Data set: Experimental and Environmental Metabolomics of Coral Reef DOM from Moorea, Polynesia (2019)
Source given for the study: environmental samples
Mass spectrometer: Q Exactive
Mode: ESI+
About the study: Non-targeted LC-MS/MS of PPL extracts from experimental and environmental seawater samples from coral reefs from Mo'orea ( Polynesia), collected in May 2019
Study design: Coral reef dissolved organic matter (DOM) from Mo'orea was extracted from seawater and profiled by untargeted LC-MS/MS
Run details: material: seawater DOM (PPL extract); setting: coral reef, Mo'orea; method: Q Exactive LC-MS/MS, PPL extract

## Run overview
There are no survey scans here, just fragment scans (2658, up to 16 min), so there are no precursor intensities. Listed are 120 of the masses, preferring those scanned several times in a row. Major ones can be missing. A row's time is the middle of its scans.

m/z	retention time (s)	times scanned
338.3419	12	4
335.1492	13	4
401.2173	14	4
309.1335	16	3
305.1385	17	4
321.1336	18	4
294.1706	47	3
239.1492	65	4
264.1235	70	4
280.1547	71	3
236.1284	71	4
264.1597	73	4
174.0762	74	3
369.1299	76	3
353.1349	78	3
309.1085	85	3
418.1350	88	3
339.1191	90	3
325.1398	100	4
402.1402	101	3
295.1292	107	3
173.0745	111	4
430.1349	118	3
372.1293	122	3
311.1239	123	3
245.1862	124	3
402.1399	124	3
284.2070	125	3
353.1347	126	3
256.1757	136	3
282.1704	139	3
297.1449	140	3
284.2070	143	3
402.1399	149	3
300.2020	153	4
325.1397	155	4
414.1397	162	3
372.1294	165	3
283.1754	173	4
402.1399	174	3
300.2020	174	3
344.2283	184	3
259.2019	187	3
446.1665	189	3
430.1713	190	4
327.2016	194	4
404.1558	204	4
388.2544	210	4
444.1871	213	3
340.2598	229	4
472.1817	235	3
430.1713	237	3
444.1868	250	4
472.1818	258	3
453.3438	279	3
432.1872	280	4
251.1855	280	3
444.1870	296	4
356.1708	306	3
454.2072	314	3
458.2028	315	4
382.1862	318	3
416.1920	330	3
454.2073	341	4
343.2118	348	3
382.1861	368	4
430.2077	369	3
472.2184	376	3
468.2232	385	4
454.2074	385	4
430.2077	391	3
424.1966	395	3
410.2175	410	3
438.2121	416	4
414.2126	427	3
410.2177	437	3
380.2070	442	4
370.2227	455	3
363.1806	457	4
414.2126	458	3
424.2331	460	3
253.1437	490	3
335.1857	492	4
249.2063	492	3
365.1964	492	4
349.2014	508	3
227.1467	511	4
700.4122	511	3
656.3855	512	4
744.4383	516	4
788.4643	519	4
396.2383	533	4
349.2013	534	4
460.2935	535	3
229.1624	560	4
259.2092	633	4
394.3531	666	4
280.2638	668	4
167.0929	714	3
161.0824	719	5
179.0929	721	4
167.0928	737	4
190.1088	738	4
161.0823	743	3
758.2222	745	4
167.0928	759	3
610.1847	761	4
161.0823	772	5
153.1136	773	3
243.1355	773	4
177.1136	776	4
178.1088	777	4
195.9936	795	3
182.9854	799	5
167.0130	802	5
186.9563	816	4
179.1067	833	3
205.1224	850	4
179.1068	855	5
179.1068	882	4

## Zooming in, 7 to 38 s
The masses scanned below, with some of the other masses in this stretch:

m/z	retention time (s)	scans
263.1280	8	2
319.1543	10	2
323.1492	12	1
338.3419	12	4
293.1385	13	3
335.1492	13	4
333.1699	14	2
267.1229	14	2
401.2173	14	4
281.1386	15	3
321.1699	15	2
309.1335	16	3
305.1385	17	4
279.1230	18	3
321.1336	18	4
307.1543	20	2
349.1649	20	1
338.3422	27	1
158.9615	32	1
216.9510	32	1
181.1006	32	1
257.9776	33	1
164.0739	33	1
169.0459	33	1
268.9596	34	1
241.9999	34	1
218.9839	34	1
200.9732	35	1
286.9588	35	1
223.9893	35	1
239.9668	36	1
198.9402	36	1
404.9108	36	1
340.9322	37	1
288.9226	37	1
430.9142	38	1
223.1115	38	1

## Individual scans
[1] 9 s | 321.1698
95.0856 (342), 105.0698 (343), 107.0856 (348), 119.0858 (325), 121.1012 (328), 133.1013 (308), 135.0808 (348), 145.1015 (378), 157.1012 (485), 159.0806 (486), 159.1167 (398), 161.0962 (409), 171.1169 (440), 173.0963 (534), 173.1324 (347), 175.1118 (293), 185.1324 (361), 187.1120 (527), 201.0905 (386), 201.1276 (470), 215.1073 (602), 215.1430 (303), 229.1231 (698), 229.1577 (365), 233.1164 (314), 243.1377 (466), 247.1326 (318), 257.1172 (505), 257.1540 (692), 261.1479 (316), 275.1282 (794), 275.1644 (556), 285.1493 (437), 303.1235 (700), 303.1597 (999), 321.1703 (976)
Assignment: Ion C18H25O5+, likely [M+H]+ of C18H24O5; structure open. Confidence 0.88.
Assigned peaks: m/z 321.1703 precursor | m/z 303.1597 C18H23O4+ loss of H2O | m/z 285.1493 C18H21O3+ loss of 2 H2O | m/z 275.1644 C17H23O3+ loss of CH2O2 | m/z 275.1282 C16H19O4+ loss of C2H6O | m/z 261.1479 C16H21O3+ loss of C2H4O2 | m/z 257.1540 C17H21O2+ loss of CH2O2 + H2O | m/z 257.1172 C16H17O3+ | m/z 247.1326 C15H19O3+ loss of C3H6O2 | m/z 243.1377 C16H19O2+ loss of C2H6O3 | m/z 229.1231 C15H17O2+ loss of C3H8O3 | m/z 215.1430 C15H19O+ loss of C3H6O4 | m/z 215.1073 C14H15O2+ loss of C4H10O3 | m/z 201.1276 C14H17O+ loss of C4H8O4 | m/z 201.0905 C13H13O2+ loss of C5H12O3 | m/z 187.1120 C13H15O+ loss of C5H10O4 | m/z 185.1324 C14H17+ loss of C4H8O5 | m/z 175.1118 C12H15O+ loss of C6H10O4 | m/z 173.1324 C13H17+ loss of C5H8O5 | m/z 173.0963 C12H13O+ loss of C6H12O4 | m/z 171.1169 C13H15+ loss of C5H10O5 | m/z 161.0962 C11H13O+ loss of C7H12O4 | m/z 159.1167 C12H15+ loss of C6H10O5 | m/z 159.0806 C11H11O+ loss of C7H14O4 | m/z 157.1012 C12H13+ loss of C6H12O5 | m/z 145.1015 C11H13+ loss of C7H12O5 | m/z 135.0808 C9H11O+ loss of C9H14O4 | m/z 133.1013 C10H13+ loss of C8H12O5 | m/z 121.1012 C9H13+ | m/z 119.0858 C9H11+ | m/z 107.0856 C8H11+ | m/z 105.0698 C8H9+ | m/z 95.0856 C7H11+

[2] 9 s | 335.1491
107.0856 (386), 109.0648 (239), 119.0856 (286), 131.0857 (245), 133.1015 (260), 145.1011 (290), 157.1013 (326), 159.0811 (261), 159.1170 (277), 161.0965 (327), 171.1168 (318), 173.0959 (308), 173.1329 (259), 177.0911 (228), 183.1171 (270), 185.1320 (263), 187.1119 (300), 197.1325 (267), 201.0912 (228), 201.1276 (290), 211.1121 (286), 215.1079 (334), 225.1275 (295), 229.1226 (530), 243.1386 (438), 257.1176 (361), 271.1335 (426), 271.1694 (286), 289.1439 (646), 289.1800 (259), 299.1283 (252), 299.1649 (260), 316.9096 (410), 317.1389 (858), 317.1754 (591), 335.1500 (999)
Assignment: Ion C18H23O6+, likely [M+H]+ of C18H22O6; structure open. Confidence 0.74.
Assigned peaks: m/z 335.1500 precursor | m/z 317.1389 C18H21O5+ loss of H2O | m/z 299.1283 C18H19O4+ loss of 2 H2O | m/z 289.1439 C17H21O4+ loss of CH2O2 | m/z 271.1335 C17H19O3+ loss of CH2O2 + H2O | m/z 257.1176 C16H17O3+ loss of C2H6O3 | m/z 243.1386 C16H19O2+ loss of C2H4O4 | m/z 229.1226 C15H17O2+ loss of C3H6O4 | m/z 225.1275 C16H17O+ loss of C2H6O5 | m/z 215.1079 C14H15O2+ loss of C4H8O4 | m/z 211.1121 C15H15O+ loss of C3H8O5 | m/z 201.1276 C14H17O+ loss of C4H6O5 | m/z 201.0912 C13H13O2+ loss of C5H10O4 | m/z 197.1325 C15H17+ loss of C3H6O6 | m/z 187.1119 C13H15O+ loss of C5H8O5 | m/z 185.1320 C14H17+ loss of C4H6O6 | m/z 183.1171 C14H15+ loss of C4H8O6 | m/z 177.0911 C11H13O2+ loss of C7H10O4 | m/z 173.1329 C13H17+ loss of C5H6O6 | m/z 173.0959 C12H13O+ loss of C6H10O5 | m/z 171.1168 C13H15+ loss of C5H8O6 | m/z 161.0965 C11H13O+ loss of C7H10O5 | m/z 159.1170 C12H15+ loss of C6H8O6 | m/z 159.0811 C11H11O+ loss of C7H12O5 | m/z 157.1013 C12H13+ loss of C6H10O6 | m/z 145.1011 C11H13+ loss of C7H10O6 | m/z 133.1015 C10H13+ | m/z 131.0857 C10H11+ | m/z 119.0856 C9H11+ | m/z 109.0648 C7H9O+ | m/z 107.0856 C8H11+

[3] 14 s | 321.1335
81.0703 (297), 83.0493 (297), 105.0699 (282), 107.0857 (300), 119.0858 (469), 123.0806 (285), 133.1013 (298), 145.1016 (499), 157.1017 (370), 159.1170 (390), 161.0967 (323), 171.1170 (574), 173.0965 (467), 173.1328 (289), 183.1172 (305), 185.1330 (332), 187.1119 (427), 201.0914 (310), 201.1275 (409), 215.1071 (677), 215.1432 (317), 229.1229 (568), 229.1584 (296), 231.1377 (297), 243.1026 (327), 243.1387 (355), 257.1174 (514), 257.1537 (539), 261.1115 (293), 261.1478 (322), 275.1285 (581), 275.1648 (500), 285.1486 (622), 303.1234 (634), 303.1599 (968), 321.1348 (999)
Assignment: Ion C17H21O6+, likely [M+H]+ of C17H20O6; structure open. Confidence 0.87.
Assigned peaks: m/z 321.1348 precursor | m/z 303.1234 C17H19O5+ loss of H2O | m/z 275.1285 C16H19O4+ loss of CH2O2 | m/z 261.1115 C15H17O4+ loss of C2H4O2 | m/z 257.1174 C16H17O3+ loss of CH2O2 + H2O | m/z 243.1387 C16H19O2+ loss of CH2O4 | m/z 243.1026 C15H15O3+ loss of C2H6O3 | m/z 231.1377 C15H19O2+ loss of C2H2O4 | m/z 229.1229 C15H17O2+ loss of C2H4O4 | m/z 215.1432 C15H19O+ loss of C2H2O5 | m/z 215.1071 C14H15O2+ loss of C3H6O4 | m/z 201.1275 C14H17O+ loss of C3H4O5 | m/z 201.0914 C13H13O2+ loss of C4H8O4 | m/z 187.1119 C13H15O+ loss of C4H6O5 | m/z 185.1330 C14H17+ loss of C3H4O6 | m/z 183.1172 C14H15+ loss of C3H6O6 | m/z 173.1328 C13H17+ loss of C4H4O6 | m/z 173.0965 C12H13O+ loss of C5H8O5 | m/z 171.1170 C13H15+ loss of C4H6O6 | m/z 161.0967 C11H13O+ loss of C6H8O5 | m/z 159.1170 C12H15+ loss of C5H6O6 | m/z 157.1017 C12H13+ loss of C5H8O6 | m/z 145.1016 C11H13+ loss of C6H8O6 | m/z 133.1013 C10H13+ loss of C7H8O6 | m/z 123.0806 C8H11O+ loss of C9H10O5 | m/z 119.0858 C9H11+ | m/z 107.0857 C8H11+ | m/z 105.0699 C8H9+ | m/z 83.0493 C5H7O+ | m/z 81.0703 C6H9+

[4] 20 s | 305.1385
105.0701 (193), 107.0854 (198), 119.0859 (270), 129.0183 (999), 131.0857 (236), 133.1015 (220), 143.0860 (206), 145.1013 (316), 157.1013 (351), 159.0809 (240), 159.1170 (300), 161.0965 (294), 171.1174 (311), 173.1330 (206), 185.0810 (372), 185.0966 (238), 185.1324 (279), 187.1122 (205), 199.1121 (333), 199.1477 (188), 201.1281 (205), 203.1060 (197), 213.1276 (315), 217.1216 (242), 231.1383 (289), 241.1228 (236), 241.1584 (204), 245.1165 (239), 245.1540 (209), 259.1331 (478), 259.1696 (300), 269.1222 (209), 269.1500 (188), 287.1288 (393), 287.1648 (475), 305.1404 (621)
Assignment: Composition C17H21O5+; not identified further. Confidence 0.99.
Assigned peaks: m/z 305.1404 precursor | m/z 287.1288 C17H19O4+ loss of H2O | m/z 259.1331 C16H19O3+ loss of CH2O2 | m/z 241.1228 C16H17O2+ loss of CH2O2 + H2O | m/z 231.1383 C15H19O2+ loss of C2H2O3 | m/z 213.1276 C15H17O+ loss of C2H4O4 | m/z 203.1060 C13H15O2+ loss of C4H6O3 | m/z 201.1281 C14H17O+ loss of C3H4O4 | m/z 199.1477 C15H19+ loss of C2H2O5 | m/z 199.1121 C14H15O+ loss of C3H6O4 | m/z 187.1122 C13H15O+ loss of C4H6O4 | m/z 185.1324 C14H17+ loss of C3H4O5 | m/z 185.0966 C13H13O+ loss of C4H8O4 | m/z 185.0810 C9H13O4+ loss of C8H8O | m/z 173.1330 C13H17+ loss of C4H4O5 | m/z 171.1174 C13H15+ loss of C4H6O5 | m/z 161.0965 C11H13O+ loss of C6H8O4 | m/z 159.1170 C12H15+ loss of C5H6O5 | m/z 159.0809 C11H11O+ loss of C6H10O4 | m/z 157.1013 C12H13+ loss of C5H8O5 | m/z 145.1013 C11H13+ loss of C6H8O5 | m/z 143.0860 C11H11+ loss of C6H10O5 | m/z 133.1015 C10H13+ loss of C7H8O5 | m/z 131.0857 C10H11+ loss of C7H10O5 | m/z 129.0183 C5H5O4+ loss of C12H16O | m/z 119.0859 C9H11+ loss of C8H10O5 | m/z 107.0854 C8H11+ loss of C9H10O5 | m/z 105.0701 C8H9+

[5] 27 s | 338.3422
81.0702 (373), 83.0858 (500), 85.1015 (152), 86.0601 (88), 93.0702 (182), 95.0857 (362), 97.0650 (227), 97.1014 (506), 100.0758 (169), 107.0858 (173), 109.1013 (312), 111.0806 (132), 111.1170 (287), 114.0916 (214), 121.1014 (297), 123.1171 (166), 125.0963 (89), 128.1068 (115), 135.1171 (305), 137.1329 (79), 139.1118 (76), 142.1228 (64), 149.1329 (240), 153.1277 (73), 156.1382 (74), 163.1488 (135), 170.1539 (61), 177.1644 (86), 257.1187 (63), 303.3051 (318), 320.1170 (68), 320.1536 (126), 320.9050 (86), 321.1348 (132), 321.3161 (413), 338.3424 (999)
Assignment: Ion C22H44NO+, likely [M+H]+ of C22H43NO; structure open. Confidence 0.96. Class: Fatty Acyls.
Assigned peaks: m/z 338.3424 precursor | m/z 321.3161 C22H41O+ loss of NH3 | m/z 303.3051 C22H39+ loss of H2O + NH3 | m/z 177.1644 C13H21+ | m/z 170.1539 C10H20NO+ loss of C12H24 | m/z 163.1488 C12H19+ | m/z 156.1382 C9H18NO+ loss of C13H26 | m/z 153.1277 C10H17O+ loss of C12H27N | m/z 149.1329 C11H17+ | m/z 142.1228 C8H16NO+ loss of C14H28 | m/z 139.1118 C9H15O+ loss of C13H29N | m/z 137.1329 C10H17+ | m/z 135.1171 C10H15+ | m/z 128.1068 C7H14NO+ | m/z 125.0963 C8H13O+ | m/z 123.1171 C9H15+ | m/z 121.1014 C9H13+ | m/z 114.0916 C6H12NO+ | m/z 111.1170 C8H15+ | m/z 111.0806 C7H11O+ | m/z 109.1013 C8H13+ | m/z 107.0858 C8H11+ | m/z 100.0758 C5H10NO+ | m/z 97.1014 C7H13+ | m/z 97.0650 C6H9O+ | m/z 95.0857 C7H11+ | m/z 93.0702 C7H9+ | m/z 86.0601 C4H8NO+ | m/z 85.1015 C6H13+ | m/z 83.0858 C6H11+ | m/z 81.0702 C6H9+

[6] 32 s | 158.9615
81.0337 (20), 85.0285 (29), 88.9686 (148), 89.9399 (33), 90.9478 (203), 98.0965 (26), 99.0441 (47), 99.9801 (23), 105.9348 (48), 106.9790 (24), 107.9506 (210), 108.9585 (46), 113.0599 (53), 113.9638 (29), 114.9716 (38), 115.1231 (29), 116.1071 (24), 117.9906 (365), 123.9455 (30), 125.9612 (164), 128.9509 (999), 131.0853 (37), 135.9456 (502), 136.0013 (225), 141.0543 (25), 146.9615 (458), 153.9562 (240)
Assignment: Reads as salt cluster ion. Confidence 0.80.

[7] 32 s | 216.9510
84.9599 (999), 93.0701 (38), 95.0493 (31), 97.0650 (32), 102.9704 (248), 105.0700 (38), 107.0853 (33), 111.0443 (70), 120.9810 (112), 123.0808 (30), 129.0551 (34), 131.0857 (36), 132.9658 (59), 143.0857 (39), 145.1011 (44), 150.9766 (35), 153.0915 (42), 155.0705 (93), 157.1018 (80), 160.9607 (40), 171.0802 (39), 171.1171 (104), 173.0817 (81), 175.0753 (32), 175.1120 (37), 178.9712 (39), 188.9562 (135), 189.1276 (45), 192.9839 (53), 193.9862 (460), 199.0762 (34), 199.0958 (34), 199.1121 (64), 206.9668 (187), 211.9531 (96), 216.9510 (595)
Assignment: Precursor loses CO to 188.9562.

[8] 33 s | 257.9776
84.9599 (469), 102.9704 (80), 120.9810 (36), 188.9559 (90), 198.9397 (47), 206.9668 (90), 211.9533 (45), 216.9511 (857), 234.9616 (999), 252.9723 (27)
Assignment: Reads as inorganic or metal-containing ion. Confidence 0.80.

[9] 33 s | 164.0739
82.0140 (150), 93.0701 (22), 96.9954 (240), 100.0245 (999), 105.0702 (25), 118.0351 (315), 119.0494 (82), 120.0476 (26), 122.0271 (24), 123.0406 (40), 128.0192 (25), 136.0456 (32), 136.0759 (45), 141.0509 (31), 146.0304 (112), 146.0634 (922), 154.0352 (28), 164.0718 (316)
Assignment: Best ion formula, uncertain: C6H14NO2S+. This ion alone may not settle the call. Much of the strong signal is not assigned to this ion.

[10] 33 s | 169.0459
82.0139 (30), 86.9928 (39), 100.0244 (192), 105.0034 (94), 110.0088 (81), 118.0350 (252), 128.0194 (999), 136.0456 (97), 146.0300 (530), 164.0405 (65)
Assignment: Reads as magnesium adduct ion (MgC5H9N2O3+). Confidence 0.93.

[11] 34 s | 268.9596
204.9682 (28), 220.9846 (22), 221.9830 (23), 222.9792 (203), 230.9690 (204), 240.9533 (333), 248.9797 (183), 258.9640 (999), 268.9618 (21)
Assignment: Reads as inorganic or metal-containing ion. Confidence 0.80.

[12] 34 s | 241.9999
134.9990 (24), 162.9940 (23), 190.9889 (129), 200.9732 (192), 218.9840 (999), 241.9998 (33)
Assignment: Reads as inorganic or metal-containing ion. Confidence 0.80.

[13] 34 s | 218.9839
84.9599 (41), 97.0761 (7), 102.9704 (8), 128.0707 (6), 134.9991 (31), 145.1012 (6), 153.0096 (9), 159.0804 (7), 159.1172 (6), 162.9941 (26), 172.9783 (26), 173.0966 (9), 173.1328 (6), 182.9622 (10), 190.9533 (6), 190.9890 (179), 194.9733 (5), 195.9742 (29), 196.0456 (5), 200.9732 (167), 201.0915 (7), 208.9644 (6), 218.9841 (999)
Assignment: Reads as calcium adduct ion (CaC8H5NO4+). Confidence 0.67.

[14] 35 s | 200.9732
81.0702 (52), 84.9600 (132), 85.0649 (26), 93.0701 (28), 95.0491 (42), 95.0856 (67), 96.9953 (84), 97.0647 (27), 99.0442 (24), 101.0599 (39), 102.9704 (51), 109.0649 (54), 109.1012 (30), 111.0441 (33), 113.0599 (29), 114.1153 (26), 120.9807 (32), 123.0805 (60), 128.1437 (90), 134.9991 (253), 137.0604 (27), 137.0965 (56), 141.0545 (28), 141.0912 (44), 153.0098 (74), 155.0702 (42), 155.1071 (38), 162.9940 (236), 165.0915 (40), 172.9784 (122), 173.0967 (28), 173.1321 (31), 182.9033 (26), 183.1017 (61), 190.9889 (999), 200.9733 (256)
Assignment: Reads as calcium adduct ion (CaC8H3NO3+). Confidence 0.93.

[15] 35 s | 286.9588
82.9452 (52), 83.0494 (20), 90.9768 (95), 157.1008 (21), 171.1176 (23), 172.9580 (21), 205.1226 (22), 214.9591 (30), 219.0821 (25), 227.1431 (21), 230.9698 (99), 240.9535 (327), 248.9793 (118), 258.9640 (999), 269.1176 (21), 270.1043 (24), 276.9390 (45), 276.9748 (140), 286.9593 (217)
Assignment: Reads as inorganic or metal-containing ion. Confidence 0.80.

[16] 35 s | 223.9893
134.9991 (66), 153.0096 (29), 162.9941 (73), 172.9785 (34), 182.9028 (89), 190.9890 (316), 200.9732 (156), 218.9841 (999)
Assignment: Reads as metal adduct ion. Confidence 0.58.

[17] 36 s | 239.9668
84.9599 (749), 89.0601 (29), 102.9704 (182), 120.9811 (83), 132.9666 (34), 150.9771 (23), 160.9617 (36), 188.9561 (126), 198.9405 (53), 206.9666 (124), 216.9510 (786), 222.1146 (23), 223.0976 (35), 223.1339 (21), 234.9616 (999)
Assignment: Reads as inorganic or metal-containing ion. Confidence 0.80.

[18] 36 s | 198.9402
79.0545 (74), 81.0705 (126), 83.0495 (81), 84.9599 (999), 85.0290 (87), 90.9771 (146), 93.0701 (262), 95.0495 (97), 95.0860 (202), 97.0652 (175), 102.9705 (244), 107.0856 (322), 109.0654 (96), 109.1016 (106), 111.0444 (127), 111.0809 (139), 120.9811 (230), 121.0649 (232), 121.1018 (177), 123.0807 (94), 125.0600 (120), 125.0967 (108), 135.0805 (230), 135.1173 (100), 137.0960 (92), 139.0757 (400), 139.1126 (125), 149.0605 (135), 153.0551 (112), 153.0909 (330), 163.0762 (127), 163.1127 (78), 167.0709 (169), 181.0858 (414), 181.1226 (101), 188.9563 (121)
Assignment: Reads as inorganic or metal-containing ion. This scan alone may not settle the call. Confidence 0.78.

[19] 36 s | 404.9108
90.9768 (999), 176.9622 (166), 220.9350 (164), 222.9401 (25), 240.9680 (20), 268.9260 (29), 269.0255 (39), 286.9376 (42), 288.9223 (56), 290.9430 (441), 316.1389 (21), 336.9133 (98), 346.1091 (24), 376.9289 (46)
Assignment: Reads as inorganic or metal-containing ion. Confidence 0.80.

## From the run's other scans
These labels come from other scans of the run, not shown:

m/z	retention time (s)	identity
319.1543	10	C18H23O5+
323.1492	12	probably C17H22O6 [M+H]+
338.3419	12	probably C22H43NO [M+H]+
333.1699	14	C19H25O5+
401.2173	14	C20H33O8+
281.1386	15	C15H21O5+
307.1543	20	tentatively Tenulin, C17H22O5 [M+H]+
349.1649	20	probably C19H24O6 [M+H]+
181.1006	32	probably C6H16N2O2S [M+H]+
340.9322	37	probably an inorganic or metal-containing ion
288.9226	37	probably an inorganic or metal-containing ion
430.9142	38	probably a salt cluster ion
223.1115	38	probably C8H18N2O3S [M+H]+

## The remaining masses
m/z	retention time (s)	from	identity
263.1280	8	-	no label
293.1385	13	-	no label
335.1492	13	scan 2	probably C18H22O6 [M+H]+
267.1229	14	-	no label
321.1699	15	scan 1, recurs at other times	probably C18H24O5 [M+H]+ (perhaps background, or a peak's tail)
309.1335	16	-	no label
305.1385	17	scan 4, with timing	probably [M+H-H2O]+ of the molecule that gives 323.1492 (C17H22O6)
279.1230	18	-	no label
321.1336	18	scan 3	probably C17H20O6 [M+H]+
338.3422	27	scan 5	probably C22H43NO [M+H]+
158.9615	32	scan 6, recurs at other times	probably a salt cluster ion (perhaps background, or a peak's tail)
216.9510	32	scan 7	no label
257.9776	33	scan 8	probably an inorganic or metal-containing ion
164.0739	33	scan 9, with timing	probably [M+H-NH3]+ of the molecule that gives 181.1006 (C6H16N2O2S)
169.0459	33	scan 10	probably a magnesium adduct ion
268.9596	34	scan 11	probably an inorganic or metal-containing ion
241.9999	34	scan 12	probably an inorganic or metal-containing ion
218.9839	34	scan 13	probably a calcium adduct ion
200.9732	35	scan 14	probably a calcium adduct ion
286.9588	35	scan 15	probably an inorganic or metal-containing ion
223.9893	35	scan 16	probably a metal adduct ion
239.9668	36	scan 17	probably an inorganic or metal-containing ion
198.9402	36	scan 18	probably an inorganic or metal-containing ion
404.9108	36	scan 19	probably an inorganic or metal-containing ion

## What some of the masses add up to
- At 12 s, 2 masses probably come from one molecule, C17H22O6: 323.1492 [M+H]+ and 305.1385 [M+H-H2O]+.
- At 32 s, 2 masses probably come from one molecule, C6H16N2O2S: 181.1006 [M+H]+ and 164.0739 [M+H-NH3]+.